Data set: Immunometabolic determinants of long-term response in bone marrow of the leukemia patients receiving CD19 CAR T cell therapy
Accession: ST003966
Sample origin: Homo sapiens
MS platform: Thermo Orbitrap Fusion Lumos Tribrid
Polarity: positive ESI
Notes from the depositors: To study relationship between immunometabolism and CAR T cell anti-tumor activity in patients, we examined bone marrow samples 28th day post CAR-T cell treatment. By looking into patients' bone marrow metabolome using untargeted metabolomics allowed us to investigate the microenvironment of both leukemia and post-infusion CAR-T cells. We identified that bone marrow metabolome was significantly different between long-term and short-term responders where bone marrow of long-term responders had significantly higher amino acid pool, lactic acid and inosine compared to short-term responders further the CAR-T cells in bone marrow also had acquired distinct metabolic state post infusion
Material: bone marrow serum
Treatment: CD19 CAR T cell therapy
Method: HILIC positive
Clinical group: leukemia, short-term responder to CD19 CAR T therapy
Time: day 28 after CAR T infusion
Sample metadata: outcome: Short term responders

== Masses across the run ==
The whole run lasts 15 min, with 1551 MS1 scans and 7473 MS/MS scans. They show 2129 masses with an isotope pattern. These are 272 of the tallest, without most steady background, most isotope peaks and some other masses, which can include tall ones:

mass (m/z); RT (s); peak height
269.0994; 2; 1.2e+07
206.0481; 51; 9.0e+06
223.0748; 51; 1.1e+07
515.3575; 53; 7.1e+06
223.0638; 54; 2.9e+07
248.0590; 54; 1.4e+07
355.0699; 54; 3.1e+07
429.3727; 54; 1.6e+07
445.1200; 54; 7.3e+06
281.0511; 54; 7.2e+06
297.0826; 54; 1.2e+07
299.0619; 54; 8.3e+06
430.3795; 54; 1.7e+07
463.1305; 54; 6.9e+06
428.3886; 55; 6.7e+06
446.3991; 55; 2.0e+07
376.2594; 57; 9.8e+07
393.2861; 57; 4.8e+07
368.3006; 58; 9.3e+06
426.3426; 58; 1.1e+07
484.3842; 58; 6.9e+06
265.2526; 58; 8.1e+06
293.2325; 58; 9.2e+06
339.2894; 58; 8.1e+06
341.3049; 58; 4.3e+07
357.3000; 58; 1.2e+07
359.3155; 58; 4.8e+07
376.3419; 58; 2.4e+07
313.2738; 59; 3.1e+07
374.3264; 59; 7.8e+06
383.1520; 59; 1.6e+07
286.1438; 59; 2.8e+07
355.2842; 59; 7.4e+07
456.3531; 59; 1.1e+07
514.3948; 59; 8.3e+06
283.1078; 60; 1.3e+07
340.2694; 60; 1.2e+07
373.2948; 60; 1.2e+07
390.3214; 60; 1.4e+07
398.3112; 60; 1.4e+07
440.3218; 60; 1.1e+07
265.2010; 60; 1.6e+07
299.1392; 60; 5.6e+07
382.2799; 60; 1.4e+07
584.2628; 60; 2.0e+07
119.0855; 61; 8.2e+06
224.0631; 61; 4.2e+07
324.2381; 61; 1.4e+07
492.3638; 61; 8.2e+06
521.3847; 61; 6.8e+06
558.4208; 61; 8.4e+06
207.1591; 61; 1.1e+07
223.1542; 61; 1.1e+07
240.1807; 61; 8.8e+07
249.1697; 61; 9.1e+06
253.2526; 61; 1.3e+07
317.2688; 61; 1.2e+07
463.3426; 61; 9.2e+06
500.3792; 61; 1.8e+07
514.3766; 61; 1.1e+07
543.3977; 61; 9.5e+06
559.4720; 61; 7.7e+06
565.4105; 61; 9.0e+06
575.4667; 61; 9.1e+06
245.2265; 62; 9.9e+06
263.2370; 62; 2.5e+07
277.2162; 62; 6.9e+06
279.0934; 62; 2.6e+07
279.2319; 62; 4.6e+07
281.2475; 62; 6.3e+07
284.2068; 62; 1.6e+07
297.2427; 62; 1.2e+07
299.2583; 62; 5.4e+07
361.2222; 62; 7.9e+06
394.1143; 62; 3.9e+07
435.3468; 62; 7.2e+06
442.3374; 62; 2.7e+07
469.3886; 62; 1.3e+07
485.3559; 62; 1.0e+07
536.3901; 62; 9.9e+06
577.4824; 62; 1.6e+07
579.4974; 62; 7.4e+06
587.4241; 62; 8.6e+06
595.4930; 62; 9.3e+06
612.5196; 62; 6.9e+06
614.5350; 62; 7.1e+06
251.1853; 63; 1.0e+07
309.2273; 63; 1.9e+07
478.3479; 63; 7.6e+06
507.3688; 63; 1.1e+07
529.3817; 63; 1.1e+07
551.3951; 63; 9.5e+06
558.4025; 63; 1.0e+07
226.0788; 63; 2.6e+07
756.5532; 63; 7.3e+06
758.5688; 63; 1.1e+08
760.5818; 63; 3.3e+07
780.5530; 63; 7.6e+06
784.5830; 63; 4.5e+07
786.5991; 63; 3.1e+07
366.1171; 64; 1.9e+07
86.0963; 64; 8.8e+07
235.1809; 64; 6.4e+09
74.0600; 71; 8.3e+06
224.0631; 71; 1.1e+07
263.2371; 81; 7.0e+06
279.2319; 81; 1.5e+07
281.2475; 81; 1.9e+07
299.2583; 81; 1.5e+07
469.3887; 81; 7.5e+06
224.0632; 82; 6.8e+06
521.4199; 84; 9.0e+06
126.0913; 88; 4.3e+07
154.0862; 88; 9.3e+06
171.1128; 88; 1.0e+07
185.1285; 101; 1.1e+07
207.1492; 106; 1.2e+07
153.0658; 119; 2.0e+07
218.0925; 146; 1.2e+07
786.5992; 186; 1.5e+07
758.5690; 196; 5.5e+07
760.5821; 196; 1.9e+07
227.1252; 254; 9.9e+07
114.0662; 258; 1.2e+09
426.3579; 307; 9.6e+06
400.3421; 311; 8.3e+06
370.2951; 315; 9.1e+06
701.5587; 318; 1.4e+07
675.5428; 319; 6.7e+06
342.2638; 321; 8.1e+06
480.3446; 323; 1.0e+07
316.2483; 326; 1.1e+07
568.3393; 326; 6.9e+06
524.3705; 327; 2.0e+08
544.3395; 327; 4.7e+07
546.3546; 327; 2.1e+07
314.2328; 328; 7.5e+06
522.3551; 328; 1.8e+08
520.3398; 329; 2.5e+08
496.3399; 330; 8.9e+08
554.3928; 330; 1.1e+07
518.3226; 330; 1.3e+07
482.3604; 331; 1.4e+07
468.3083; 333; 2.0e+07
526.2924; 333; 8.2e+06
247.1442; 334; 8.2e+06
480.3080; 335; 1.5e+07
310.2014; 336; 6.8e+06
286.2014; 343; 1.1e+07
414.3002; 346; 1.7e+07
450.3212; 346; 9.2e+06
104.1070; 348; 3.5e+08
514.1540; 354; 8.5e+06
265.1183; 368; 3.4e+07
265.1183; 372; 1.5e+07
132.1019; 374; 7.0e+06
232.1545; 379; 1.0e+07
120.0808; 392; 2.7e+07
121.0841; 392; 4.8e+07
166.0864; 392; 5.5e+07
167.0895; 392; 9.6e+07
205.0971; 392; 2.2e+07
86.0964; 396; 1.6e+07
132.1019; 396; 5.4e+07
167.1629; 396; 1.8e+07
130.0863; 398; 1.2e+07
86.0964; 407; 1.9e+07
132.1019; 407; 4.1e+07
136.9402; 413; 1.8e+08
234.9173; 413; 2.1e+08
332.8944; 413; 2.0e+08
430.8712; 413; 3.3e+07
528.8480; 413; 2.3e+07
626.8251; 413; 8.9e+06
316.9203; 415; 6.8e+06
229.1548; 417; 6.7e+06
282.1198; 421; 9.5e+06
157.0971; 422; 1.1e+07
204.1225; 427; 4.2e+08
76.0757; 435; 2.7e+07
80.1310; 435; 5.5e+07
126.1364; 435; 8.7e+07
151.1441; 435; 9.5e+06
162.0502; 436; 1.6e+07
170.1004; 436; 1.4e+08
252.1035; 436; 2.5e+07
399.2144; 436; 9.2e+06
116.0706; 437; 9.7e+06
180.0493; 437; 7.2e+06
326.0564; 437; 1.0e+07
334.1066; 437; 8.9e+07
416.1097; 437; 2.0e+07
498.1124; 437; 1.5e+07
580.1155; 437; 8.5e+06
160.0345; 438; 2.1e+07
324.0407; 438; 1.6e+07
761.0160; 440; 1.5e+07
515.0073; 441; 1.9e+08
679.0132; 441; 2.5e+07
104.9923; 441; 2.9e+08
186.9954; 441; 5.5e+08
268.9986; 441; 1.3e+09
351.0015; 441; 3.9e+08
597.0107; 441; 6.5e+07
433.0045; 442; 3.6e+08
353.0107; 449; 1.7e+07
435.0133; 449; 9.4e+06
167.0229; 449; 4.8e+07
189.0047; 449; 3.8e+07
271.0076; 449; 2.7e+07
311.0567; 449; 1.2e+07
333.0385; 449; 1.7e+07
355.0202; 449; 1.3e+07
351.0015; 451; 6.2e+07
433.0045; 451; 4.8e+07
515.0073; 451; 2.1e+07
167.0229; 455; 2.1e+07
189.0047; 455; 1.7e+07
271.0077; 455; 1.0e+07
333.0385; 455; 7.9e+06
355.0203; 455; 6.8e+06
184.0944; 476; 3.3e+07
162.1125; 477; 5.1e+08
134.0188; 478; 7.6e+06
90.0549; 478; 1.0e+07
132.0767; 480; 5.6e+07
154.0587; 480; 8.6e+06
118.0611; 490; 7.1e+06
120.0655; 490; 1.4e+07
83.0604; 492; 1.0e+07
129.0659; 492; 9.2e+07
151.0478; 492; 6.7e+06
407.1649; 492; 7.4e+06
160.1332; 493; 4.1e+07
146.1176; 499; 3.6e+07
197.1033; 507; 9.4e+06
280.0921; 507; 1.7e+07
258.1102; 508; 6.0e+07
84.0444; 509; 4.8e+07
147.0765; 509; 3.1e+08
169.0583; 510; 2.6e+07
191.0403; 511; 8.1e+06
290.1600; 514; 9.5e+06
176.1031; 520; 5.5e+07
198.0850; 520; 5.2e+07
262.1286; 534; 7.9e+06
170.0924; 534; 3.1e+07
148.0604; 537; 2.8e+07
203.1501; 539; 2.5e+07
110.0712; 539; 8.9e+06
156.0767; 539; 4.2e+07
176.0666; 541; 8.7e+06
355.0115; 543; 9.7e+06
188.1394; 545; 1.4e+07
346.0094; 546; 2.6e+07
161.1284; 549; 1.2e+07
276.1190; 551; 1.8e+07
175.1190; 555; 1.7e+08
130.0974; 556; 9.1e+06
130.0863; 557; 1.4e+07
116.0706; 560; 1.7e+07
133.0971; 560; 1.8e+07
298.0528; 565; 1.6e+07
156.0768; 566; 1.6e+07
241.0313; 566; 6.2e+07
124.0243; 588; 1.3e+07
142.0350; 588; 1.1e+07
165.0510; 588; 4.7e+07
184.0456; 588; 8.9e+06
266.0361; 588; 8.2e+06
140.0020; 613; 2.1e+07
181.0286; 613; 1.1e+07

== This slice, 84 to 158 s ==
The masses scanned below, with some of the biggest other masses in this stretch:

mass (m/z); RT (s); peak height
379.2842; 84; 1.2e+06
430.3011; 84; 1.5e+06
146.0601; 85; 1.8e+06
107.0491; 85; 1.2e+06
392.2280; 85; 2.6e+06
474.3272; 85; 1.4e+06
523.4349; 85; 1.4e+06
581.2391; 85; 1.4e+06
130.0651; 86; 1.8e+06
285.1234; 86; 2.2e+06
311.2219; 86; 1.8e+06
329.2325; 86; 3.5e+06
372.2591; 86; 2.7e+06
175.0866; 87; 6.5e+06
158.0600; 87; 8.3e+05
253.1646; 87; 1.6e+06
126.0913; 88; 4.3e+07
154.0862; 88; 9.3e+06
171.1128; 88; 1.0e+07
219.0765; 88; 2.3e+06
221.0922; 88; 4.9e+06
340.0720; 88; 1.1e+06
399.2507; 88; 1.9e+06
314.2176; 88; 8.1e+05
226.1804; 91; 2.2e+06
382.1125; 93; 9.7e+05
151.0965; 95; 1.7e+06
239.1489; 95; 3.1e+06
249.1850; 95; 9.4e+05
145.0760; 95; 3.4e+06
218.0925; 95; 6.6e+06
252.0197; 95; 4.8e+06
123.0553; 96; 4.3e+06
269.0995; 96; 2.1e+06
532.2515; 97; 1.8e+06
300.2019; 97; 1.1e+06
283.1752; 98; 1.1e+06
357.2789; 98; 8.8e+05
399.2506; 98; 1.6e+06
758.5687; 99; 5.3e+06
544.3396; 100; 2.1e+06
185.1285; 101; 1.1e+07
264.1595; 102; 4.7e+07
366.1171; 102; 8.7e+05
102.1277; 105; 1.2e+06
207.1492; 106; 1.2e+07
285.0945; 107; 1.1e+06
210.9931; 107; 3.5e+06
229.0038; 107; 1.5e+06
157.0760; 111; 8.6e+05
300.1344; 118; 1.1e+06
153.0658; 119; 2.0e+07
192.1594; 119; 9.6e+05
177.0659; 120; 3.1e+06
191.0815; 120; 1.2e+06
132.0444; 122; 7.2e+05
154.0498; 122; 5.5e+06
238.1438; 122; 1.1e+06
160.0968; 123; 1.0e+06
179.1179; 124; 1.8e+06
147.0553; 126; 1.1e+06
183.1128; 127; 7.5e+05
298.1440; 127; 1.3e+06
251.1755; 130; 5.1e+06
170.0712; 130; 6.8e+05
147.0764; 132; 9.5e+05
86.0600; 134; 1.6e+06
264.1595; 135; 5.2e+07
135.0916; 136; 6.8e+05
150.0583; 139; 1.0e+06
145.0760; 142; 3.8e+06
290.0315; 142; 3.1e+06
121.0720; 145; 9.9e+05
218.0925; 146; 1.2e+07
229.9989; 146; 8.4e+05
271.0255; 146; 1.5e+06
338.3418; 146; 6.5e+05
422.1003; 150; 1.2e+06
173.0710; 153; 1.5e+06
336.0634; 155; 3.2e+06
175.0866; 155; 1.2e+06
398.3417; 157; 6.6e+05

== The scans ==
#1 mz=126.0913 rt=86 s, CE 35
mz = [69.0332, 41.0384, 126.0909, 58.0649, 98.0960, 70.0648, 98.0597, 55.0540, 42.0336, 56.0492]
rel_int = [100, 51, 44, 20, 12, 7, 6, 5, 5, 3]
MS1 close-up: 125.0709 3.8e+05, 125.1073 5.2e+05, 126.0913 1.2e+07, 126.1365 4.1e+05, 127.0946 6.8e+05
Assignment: The ion is C7H12NO+. Possibly formed in the source.
Assigned peaks:
  126.0909 = precursor
  98.0960 = C6H12N+ (loss of CO)
  98.0597 = C5H8NO+ (loss of C2H4)
  70.0648 = C4H8N+ (loss of C3H4O)
  69.0332 = C4H5O+ (loss of C3H7N)
  58.0649 = C3H8N+ (loss of C4H4O)
  55.0540 = C4H7+ (loss of C3H5NO)
  42.0336 = C2H4N+ (loss of C5H8O)
  41.0384 = C3H5+ (loss of C4H7NO)

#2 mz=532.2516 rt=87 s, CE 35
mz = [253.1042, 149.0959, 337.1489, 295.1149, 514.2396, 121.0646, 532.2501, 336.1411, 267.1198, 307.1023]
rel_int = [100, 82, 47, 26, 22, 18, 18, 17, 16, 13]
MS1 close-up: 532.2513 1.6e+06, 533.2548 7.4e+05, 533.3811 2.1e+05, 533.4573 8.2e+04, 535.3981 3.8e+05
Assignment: Precursor loses H2O to 514.2396. Formula candidates: C26H39NNaO9+ 0.82. If right, neutral C26H39NO9, [M+Na]+. If C26H39NNaO9+: peaks explained: 514.2396 C26H37NNaO8+, 337.1489 C14H25O9+, 336.1411 C15H23NNaO6+, 295.1149 C13H20NaO6+, 267.1198 C12H20NaO5+, 253.1042 C11H18NaO5+, 149.0959 C10H13O+, 121.0646 C8H9O+. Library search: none.

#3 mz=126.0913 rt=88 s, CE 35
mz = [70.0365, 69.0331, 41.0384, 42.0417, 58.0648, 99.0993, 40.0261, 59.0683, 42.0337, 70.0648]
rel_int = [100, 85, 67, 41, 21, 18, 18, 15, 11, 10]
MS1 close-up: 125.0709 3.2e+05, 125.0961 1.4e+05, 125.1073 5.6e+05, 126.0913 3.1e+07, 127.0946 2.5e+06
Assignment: The ion is C7H12NO+. Possibly formed in the source.
Assigned peaks:
  70.0648 = C4H8N+ (loss of C3H4O)
  69.0331 = C4H5O+ (loss of C3H7N)
  58.0648 = C3H8N+ (loss of C4H4O)
  42.0337 = C2H4N+ (loss of C5H8O)
  41.0384 = C3H5+ (loss of C4H7NO)

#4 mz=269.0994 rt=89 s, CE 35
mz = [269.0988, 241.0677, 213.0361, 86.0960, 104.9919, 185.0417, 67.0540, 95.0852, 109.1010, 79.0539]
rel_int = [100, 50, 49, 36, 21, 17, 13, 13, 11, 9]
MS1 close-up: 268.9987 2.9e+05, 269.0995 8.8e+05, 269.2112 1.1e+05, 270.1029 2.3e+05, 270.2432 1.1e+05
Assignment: Precursor loses C2H4 to 241.0677, C4H8 to 213.0361. Low-mass fragments fit 109.1010 C8H13+, 95.0852 C7H11+, 86.0960 C5H12N+, 79.0539 C6H7+, 67.0540 C5H7+. Possible markers: 86.0960 (leucine or isoleucine immonium). No formula scored well. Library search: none.

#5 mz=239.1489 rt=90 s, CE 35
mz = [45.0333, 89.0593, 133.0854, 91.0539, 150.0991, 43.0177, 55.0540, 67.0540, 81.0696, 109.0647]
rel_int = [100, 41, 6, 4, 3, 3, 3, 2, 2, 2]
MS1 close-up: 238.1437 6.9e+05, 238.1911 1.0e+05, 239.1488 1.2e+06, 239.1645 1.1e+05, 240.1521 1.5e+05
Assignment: [M+H]+ of C10H22O6; probably pentaethylene glycol, OCCOCCOCCOCCOCCO or a near isomer.
Chance of each structure for C10H22O6 [M+H]+:
  0.32 pentaethylene glycol, OCCOCCOCCOCCOCCO
  0.68 none of these
Assigned peaks:
  133.0854 = C6H13O3+
  89.0593 = C4H9O2+
  45.0333 = C2H5O+

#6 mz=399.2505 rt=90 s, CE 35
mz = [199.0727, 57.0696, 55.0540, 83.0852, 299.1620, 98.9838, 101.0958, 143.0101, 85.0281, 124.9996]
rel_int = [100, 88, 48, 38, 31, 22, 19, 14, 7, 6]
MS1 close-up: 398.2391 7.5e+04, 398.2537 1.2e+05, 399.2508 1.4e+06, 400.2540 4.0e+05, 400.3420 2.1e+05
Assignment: Tentatively Tri(butoxyethyl)phosphate, CCCCOCCOP(=O)(OCCOCCCC)OCCOCCCC (C18H39O7P, [M+H]+).
Chance of each structure for C18H39O7P [M+H]+:
  0.54 Tri(butoxyethyl)phosphate, CCCCOCCOP(=O)(OCCOCCCC)OCCOCCCC
  0.46 none of these
Assigned peaks:
  199.0727 = C6H16O5P+
  143.0101 = C2H8O5P+
  124.9996 = C2H6O4P+
  101.0958 = C6H13O+
  98.9838 = H4O4P+
  85.0281 = C4H5O2+
  83.0852 = C6H11+
  57.0696 = C4H9+
  55.0540 = C4H7+

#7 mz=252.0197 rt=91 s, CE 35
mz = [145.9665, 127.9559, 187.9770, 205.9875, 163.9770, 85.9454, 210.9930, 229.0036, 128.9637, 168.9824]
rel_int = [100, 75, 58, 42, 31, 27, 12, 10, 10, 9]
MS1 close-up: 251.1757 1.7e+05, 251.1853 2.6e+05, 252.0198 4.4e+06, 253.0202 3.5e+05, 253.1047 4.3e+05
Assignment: Likely inorganic or metal-containing ion.

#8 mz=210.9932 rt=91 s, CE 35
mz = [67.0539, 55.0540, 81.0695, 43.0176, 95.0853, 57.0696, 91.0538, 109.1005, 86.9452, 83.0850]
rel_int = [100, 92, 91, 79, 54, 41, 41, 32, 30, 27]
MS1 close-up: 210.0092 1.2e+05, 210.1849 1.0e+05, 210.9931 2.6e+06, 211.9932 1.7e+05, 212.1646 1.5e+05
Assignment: No formula scored well. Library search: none.

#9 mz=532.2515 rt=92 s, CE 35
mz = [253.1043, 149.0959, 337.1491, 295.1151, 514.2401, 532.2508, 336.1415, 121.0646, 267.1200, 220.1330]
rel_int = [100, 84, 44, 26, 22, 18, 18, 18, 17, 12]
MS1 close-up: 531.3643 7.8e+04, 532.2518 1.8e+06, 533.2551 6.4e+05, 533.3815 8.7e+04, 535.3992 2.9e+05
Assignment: Precursor loses H2O to 514.2401. Low-mass fragments fit 149.0959 C10H13O+, 121.0646 C8H9O+. No formula scored well. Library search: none.

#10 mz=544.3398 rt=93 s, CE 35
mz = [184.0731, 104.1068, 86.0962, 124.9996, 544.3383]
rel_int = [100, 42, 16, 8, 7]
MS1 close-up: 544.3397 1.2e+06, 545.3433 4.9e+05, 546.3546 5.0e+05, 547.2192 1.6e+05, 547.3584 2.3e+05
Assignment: A weak lead: LPC 20:4, C28H50NO7P, [M+H]+.
Assigned peaks:
  544.3383 = precursor
  184.0731 = C5H15NO4P+
  124.9996 = C2H6O4P+
  104.1068 = C5H14NO+
  86.0962 = C5H12N+

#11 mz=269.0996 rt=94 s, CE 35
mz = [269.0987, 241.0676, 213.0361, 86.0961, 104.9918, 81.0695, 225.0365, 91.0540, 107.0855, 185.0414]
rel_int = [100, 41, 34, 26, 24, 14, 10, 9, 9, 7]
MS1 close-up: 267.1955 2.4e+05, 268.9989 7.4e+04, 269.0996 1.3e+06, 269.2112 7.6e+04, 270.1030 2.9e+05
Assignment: Precursor loses C2H4 to 241.0676, C4H8 to 213.0361. Low-mass fragments fit 107.0855 C8H11+, 91.0540 C7H7+, 86.0961 C5H12N+, 81.0695 C6H9+. Possible markers: 91.0540 (benzyl or tropylium), 86.0961 (leucine or isoleucine immonium). No formula scored well. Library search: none.

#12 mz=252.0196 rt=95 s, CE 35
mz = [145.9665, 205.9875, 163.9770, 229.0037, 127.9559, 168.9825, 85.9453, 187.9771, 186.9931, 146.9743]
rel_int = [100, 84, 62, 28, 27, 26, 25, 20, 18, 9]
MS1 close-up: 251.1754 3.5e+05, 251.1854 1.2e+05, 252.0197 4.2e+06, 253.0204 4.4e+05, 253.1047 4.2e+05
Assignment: Likely inorganic or metal-containing ion.

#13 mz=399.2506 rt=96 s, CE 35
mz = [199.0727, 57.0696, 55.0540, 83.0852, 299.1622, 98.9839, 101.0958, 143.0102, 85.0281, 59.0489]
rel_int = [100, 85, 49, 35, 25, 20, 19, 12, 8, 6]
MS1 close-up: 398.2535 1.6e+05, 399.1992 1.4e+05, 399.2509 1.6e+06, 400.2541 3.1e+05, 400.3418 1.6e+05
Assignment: Tentatively Tri(butoxyethyl)phosphate, CCCCOCCOP(=O)(OCCOCCCC)OCCOCCCC (C18H39O7P, [M+H]+).
Chance of each structure for C18H39O7P [M+H]+:
  0.54 Tri(butoxyethyl)phosphate, CCCCOCCOP(=O)(OCCOCCCC)OCCOCCCC
  0.46 none of these
Assigned peaks:
  199.0727 = C6H16O5P+
  143.0102 = C2H8O5P+
  101.0958 = C6H13O+
  98.9839 = H4O4P+
  85.0281 = C4H5O2+
  83.0852 = C6H11+
  59.0489 = C3H7O+
  57.0696 = C4H9+
  55.0540 = C4H7+

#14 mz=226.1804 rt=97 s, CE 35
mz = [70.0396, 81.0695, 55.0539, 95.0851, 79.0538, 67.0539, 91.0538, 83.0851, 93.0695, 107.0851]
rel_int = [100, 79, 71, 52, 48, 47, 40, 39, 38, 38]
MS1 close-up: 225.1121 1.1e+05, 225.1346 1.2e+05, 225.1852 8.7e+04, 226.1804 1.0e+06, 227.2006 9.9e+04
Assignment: The ion is C13H24NO2+.
Assigned peaks:
  107.0851 = C8H11+
  95.0851 = C7H11+
  93.0695 = C7H9+
  91.0538 = C7H7+
  83.0851 = C6H11+
  81.0695 = C6H9+
  79.0538 = C6H7+
  67.0539 = C5H7+
  55.0539 = C4H7+

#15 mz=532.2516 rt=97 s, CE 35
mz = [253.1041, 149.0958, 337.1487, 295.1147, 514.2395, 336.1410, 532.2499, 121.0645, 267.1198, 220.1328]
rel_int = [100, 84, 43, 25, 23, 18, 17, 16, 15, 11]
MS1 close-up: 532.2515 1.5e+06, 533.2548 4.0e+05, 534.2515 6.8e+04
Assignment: Precursor loses H2O to 514.2395. Formula candidates: C26H39NNaO9+ 0.85. If right, neutral C26H39NO9, [M+Na]+. If C26H39NNaO9+: fragment formulas: 514.2395 C26H37NNaO8+, 337.1487 C14H25O9+, 336.1410 C15H23NNaO6+, 295.1147 C13H20NaO6+, 267.1198 C12H20NaO5+, 253.1041 C11H18NaO5+, 220.1328 C13H18NO2+, 149.0958 C10H13O+, 121.0645 C8H9O+. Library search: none.

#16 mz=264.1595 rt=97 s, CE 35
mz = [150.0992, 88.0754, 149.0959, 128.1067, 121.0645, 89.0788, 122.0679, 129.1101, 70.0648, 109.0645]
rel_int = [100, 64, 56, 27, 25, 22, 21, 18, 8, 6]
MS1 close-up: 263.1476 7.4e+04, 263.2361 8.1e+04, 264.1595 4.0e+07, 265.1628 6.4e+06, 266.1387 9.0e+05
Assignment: Likely formula C15H21NO3 ([M+H]+, ion C15H22NO3+).
Chance of each structure for C15H21NO3 [M+H]+:
  0.27 1-(4-methoxyphenyl)-2-methyl-2-morpholin-4-ylpropan-1-one, COc1ccc(C(=O)C(C)(C)N2CCOCC2)cc1
  0.05 1-(3-methoxyphenyl)-2-methyl-2-morpholin-4-ylpropan-1-one, COc1cccc(C(=O)C(C)(C)N2CCOCC2)c1
  0.04 2-(4-methoxyphenyl)-2-methyl-1-morpholin-4-ylpropan-1-one, COc1ccc(C(C)(C)C(=O)N2CCOCC2)cc1
  0.64 none of these
Assigned peaks:
  149.0959 = C10H13O+
  128.1067 = C7H14NO+
  121.0645 = C8H9O+
  109.0645 = C7H9O+
  88.0754 = C4H10NO+
  70.0648 = C4H8N+

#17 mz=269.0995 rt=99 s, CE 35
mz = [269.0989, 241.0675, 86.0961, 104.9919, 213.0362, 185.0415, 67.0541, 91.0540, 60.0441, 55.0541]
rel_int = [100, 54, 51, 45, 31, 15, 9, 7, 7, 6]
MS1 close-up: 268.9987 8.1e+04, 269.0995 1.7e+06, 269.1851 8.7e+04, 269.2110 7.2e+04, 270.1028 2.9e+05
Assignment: Precursor loses C2H4 to 241.0675, C4H8 to 213.0362. Low-mass fragments fit 91.0540 C7H7+, 86.0961 C5H12N+, 67.0541 C5H7+, 60.0441 C2H6NO+, 55.0541 C4H7+. Possible markers: 86.0961 (leucine or isoleucine immonium). No formula scored well. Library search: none.

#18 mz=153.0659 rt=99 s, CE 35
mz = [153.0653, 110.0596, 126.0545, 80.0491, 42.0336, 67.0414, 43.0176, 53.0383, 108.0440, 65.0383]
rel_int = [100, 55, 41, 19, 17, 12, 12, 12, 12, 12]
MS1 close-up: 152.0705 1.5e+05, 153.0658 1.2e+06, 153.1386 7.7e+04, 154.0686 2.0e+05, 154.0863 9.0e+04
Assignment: [M+H]+ of C7H8N2O2; probably N1-Methyl-2-pyridone-5-carboxamide, Cn1cc(C(N)=O)ccc1=O or a near isomer.
Chance of each structure for C7H8N2O2 [M+H]+:
  0.33 N1-Methyl-2-pyridone-5-carboxamide, Cn1cc(C(N)=O)ccc1=O
  0.67 none of these
Assigned peaks:
  153.0653 = precursor
  126.0545 = C6H8NO2+ (loss of HCN)
  110.0596 = C6H8NO+ (loss of HNCO)
  108.0440 = C6H6NO+ (loss of CH3NO)
  80.0491 = C5H6N+ (loss of C2H3NO2)
  65.0383 = C5H5+ (loss of C2H4N2O2)
  53.0383 = C4H5+
  43.0176 = C2H3O+
  42.0336 = C2H4N+

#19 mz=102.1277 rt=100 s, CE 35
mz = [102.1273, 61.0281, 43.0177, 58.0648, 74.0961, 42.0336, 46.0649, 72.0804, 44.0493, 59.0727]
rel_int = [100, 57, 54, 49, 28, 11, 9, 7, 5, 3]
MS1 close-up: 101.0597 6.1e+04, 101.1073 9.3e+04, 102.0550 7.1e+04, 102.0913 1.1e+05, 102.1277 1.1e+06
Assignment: The ion is C6H16N+.

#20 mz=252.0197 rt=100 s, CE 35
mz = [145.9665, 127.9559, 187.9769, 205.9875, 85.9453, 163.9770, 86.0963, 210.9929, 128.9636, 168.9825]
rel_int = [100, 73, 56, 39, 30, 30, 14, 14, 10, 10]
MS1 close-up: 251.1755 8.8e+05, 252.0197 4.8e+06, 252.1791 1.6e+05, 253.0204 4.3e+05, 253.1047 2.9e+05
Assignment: Likely inorganic or metal-containing ion.

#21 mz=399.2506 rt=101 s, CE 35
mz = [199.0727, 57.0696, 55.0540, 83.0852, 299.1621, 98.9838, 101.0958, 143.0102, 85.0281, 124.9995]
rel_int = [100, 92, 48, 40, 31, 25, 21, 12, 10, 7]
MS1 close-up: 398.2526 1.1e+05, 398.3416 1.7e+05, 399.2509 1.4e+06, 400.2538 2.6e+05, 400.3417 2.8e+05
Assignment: Tentatively Tri(butoxyethyl)phosphate, CCCCOCCOP(=O)(OCCOCCCC)OCCOCCCC (C18H39O7P, [M+H]+). Class: Organic phosphoric acids and derivatives.
Chance of each structure for C18H39O7P [M+H]+:
  0.54 Tri(butoxyethyl)phosphate, CCCCOCCOP(=O)(OCCOCCCC)OCCOCCCC
  0.46 none of these
Assigned peaks:
  199.0727 = C6H16O5P+
  143.0102 = C2H8O5P+
  124.9995 = C2H6O4P+
  101.0958 = C6H13O+
  98.9838 = H4O4P+
  85.0281 = C4H5O2+
  83.0852 = C6H11+
  57.0696 = C4H9+
  55.0540 = C4H7+

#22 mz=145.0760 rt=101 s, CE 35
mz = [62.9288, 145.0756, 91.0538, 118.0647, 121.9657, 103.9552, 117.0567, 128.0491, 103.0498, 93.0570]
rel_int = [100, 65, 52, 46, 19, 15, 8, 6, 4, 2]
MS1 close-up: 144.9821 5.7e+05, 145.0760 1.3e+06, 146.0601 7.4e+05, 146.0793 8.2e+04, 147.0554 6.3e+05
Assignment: Likely formula C9H8N2 ([M+H]+, ion C9H9N2+).

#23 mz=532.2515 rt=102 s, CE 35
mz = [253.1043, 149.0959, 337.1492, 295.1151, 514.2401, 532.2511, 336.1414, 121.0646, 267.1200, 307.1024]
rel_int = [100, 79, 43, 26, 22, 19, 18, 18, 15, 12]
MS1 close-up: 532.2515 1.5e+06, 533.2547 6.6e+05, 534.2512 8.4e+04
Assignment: Precursor loses H2O to 514.2401. Formula candidates: C26H39NNaO9+ 0.87. If right, neutral C26H39NO9, [M+Na]+. If C26H39NNaO9+: peaks explained: 514.2401 C26H37NNaO8+, 337.1492 C14H25O9+, 336.1414 C15H23NNaO6+, 295.1151 C13H20NaO6+, 267.1200 C12H20NaO5+, 253.1043 C11H18NaO5+, 149.0959 C10H13O+, 121.0646 C8H9O+. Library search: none.

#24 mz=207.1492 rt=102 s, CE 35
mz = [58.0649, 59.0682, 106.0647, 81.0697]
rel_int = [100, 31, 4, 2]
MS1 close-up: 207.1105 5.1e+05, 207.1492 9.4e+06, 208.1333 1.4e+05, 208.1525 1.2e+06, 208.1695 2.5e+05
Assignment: Likely formula C12H18N2O ([M+H]+, ion C12H19N2O+).
Chance of each structure for C12H18N2O [M+H]+:
  0.13 Norlidocaine, CCNCC(=O)Nc1c(C)cccc1C
  0.11 2-(dimethylamino)-N-(2,6-dimethylphenyl)acetamide, Cc1cccc(C)c1NC(=O)CN(C)C
  0.76 none of these
Assigned peaks:
  106.0647 = C7H8N+
  58.0649 = C3H8N+

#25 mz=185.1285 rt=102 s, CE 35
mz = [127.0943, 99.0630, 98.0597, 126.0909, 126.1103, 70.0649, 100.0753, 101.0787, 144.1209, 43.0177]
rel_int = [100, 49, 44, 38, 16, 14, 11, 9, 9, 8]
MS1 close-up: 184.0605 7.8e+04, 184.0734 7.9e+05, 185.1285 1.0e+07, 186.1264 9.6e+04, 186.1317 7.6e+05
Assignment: The ion is C9H17N2O2+. This scan alone may not settle the call. Much of the strong signal is not assigned to this ion.

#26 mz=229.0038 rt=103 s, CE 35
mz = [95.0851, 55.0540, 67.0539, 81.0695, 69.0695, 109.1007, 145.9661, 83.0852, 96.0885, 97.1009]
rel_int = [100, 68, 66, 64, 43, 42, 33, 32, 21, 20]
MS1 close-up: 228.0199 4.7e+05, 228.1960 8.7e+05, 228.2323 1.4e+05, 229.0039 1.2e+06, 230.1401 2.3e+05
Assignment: No formula scored well. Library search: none.

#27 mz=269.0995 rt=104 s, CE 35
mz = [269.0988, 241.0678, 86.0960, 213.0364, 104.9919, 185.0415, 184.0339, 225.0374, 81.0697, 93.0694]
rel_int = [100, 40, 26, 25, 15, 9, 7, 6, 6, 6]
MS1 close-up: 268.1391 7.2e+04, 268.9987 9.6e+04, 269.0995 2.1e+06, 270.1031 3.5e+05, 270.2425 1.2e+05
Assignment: Precursor loses C2H4 to 241.0678, C4H8 to 213.0364. Low-mass fragments fit 93.0694 C7H9+, 86.0960 C5H12N+, 81.0697 C6H9+. Possible markers: 86.0960 (leucine or isoleucine immonium). No formula scored well. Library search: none.

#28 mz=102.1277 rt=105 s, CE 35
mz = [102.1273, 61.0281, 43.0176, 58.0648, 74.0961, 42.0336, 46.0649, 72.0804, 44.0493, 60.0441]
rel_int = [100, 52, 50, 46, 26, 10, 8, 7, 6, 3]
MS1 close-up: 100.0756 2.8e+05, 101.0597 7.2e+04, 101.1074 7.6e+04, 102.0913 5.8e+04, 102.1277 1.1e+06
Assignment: The ion is C6H16N+.

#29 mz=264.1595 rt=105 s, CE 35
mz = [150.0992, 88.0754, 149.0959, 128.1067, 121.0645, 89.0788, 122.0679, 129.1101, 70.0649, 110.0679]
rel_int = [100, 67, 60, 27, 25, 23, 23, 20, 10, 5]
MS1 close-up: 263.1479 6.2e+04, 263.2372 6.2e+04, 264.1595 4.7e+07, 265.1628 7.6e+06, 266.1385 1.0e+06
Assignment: Likely formula C15H21NO3 ([M+H]+, ion C15H22NO3+).
Chance of each structure for C15H21NO3 [M+H]+:
  0.27 1-(4-methoxyphenyl)-2-methyl-2-morpholin-4-ylpropan-1-one, COc1ccc(C(=O)C(C)(C)N2CCOCC2)cc1
  0.05 1-(3-methoxyphenyl)-2-methyl-2-morpholin-4-ylpropan-1-one, COc1cccc(C(=O)C(C)(C)N2CCOCC2)c1
  0.04 2-(4-methoxyphenyl)-2-methyl-1-morpholin-4-ylpropan-1-one, COc1ccc(C(C)(C)C(=O)N2CCOCC2)cc1
  0.64 none of these
Assigned peaks:
  149.0959 = C10H13O+
  128.1067 = C7H14NO+
  121.0645 = C8H9O+
  88.0754 = C4H10NO+
  70.0649 = C4H8N+

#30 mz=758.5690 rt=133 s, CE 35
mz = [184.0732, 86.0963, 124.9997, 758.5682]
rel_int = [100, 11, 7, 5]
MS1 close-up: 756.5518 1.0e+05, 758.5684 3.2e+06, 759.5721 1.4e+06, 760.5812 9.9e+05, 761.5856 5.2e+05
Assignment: Lipid PC 34:2 (C42H80NO8P, [M+H]+); chains and positions are not fixed.
Assigned peaks:
  758.5682 = precursor
  184.0732 = C5H15NO4P+
  124.9997 = C2H6O4P+
  86.0963 = C5H12N+

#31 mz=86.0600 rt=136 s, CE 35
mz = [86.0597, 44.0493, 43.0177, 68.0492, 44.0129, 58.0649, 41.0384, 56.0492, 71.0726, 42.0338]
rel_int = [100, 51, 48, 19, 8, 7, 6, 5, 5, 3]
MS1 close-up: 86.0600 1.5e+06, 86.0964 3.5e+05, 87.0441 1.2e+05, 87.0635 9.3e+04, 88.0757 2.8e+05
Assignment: The ion is C4H8NO+.
Assigned peaks:
  86.0597 = precursor
  68.0492 = C4H6N+ (loss of H2O)
  58.0649 = C3H8N+ (loss of CO)
  56.0492 = C3H6N+ (loss of CH2O)
  44.0493 = C2H6N+ (loss of C2H2O)
  44.0129 = CH2NO+ (loss of C3H6)
  43.0177 = C2H3O+ (loss of C2H5N)
  42.0338 = C2H4N+ (loss of C2H4O)
  41.0384 = C3H5+ (loss of CH3NO)

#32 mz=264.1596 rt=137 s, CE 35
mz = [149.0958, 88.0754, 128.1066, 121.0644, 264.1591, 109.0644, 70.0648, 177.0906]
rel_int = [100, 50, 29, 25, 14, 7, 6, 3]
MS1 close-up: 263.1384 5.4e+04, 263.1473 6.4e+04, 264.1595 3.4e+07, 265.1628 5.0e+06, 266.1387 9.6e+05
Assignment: The ion is C15H22NO3+. Class: Organooxygen compounds.
Assigned peaks:
  264.1591 = precursor
  149.0958 = C10H13O+
  128.1066 = C7H14NO+
  121.0644 = C8H9O+
  109.0644 = C7H9O+
  88.0754 = C4H10NO+
  70.0648 = C4H8N+

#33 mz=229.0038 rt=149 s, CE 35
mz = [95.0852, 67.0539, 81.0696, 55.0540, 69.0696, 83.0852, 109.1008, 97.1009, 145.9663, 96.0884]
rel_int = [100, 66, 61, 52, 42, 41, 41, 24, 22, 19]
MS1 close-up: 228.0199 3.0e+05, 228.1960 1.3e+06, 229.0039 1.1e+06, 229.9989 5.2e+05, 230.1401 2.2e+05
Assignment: No formula scored well. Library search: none.

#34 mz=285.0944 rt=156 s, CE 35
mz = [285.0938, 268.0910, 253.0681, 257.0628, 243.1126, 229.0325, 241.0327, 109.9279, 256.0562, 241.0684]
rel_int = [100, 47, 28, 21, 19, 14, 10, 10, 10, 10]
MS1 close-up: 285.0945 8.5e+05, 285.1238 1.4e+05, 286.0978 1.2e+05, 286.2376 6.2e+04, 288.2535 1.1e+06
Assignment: Precursor loses C2H4 to 257.0628, CH4O to 253.0681. Formula candidates: C17H17O2S+ 0.37; C11H18NaO7+ 0.11. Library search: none.

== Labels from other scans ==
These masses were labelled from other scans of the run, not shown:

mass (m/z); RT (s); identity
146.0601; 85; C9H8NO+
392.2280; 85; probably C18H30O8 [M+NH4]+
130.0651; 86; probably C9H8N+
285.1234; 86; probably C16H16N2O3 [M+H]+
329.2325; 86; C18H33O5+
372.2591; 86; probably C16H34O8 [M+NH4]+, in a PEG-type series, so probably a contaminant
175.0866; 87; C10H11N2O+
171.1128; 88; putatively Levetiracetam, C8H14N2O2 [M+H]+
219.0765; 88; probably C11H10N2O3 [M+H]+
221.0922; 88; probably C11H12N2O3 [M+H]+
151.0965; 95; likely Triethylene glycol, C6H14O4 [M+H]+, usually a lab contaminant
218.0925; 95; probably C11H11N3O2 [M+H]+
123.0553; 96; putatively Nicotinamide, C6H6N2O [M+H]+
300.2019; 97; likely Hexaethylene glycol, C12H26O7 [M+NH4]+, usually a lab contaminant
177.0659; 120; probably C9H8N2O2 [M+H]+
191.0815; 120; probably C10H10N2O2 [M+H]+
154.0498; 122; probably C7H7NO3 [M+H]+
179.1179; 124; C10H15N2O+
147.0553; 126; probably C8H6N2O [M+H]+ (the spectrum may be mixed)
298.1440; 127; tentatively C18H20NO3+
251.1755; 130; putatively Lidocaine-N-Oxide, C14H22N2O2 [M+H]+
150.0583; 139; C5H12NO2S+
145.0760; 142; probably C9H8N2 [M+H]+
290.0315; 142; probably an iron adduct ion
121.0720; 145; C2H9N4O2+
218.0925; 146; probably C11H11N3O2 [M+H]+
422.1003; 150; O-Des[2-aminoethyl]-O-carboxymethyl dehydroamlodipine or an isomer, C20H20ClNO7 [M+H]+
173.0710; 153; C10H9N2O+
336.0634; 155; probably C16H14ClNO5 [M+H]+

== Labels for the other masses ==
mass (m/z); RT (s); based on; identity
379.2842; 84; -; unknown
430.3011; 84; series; probably an ethoxylated polymer, in a series 44.026 Da apart in neutral mass
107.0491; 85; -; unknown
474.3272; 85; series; probably an ethoxylated polymer, in a series 44.026 Da apart in neutral mass
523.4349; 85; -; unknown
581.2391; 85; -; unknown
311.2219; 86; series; probably an ethoxylated polymer, in a series 44.026 Da apart in neutral mass
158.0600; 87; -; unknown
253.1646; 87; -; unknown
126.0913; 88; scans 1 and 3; C7H12NO+
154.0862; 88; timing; probably [M+H-NH3]+ of the molecule that gives 171.1128 (putatively Levetiracetam)
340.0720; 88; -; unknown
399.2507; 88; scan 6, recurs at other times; tentatively Tri(butoxyethyl)phosphate, C18H39O7P [M+H]+, usually a lab contaminant (perhaps background, or a peak's tail)
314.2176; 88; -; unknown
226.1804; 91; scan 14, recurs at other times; C13H24NO2+ (perhaps background, or a peak's tail)
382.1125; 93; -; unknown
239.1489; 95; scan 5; likely pentaethylene glycol or an isomer, C10H22O6 [M+H]+, usually a lab contaminant
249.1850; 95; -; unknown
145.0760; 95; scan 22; probably C9H8N2 [M+H]+
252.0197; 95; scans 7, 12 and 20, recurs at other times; probably an inorganic or metal-containing ion (perhaps background, or a peak's tail)
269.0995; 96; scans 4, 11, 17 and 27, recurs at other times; unknown (perhaps background, or a peak's tail)
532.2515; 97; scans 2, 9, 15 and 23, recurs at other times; unknown (perhaps background, or a peak's tail)
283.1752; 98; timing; probably [M+H]+ of the molecule that gives 300.2019 (likely Hexaethylene glycol), usually a lab contaminant
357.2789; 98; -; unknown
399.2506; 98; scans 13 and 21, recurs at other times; tentatively Tri(butoxyethyl)phosphate, C18H39O7P [M+H]+, usually a lab contaminant (perhaps background, or a peak's tail)
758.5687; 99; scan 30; PC 34:2, C42H80NO8P [M+H]+
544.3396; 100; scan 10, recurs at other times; tentatively LPC 20:4, C28H50NO7P [M+H]+ (perhaps background, or a peak's tail)
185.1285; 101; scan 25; probably C9H17N2O2+ (the spectrum may be mixed)
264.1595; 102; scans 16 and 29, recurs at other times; probably C15H21NO3 [M+H]+ (perhaps background, or a peak's tail)
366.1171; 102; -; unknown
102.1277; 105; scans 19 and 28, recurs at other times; probably C6H16N+ (perhaps background, or a peak's tail)
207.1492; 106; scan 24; probably C12H18N2O [M+H]+
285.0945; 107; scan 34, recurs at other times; unknown (perhaps background, or a peak's tail)
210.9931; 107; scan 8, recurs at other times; unknown (perhaps background, or a peak's tail)
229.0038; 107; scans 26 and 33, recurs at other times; unknown (perhaps background, or a peak's tail)
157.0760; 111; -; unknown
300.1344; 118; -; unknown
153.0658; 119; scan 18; likely N1-Methyl-2-pyridone-5-carboxamide or an isomer, C7H8N2O2 [M+H]+
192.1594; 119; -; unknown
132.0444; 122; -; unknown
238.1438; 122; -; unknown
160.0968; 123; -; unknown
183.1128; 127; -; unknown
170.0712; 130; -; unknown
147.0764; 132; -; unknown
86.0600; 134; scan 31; C4H8NO+
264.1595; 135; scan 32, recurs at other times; C15H22NO3+ (perhaps background, or a peak's tail)
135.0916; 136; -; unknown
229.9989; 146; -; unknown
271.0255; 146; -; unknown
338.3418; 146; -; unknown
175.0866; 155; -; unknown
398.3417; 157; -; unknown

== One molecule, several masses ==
- At 88 s, 2 masses probably come from one molecule, putatively Levetiracetam (C8H14N2O2): 171.1128 [M+H]+ and 154.0862 [M+H-NH3]+.
- At 97 s, 2 masses probably come from one molecule, likely Hexaethylene glycol (C12H26O7), usually a lab contaminant: 300.2019 [M+NH4]+ and 283.1752 [M+H]+.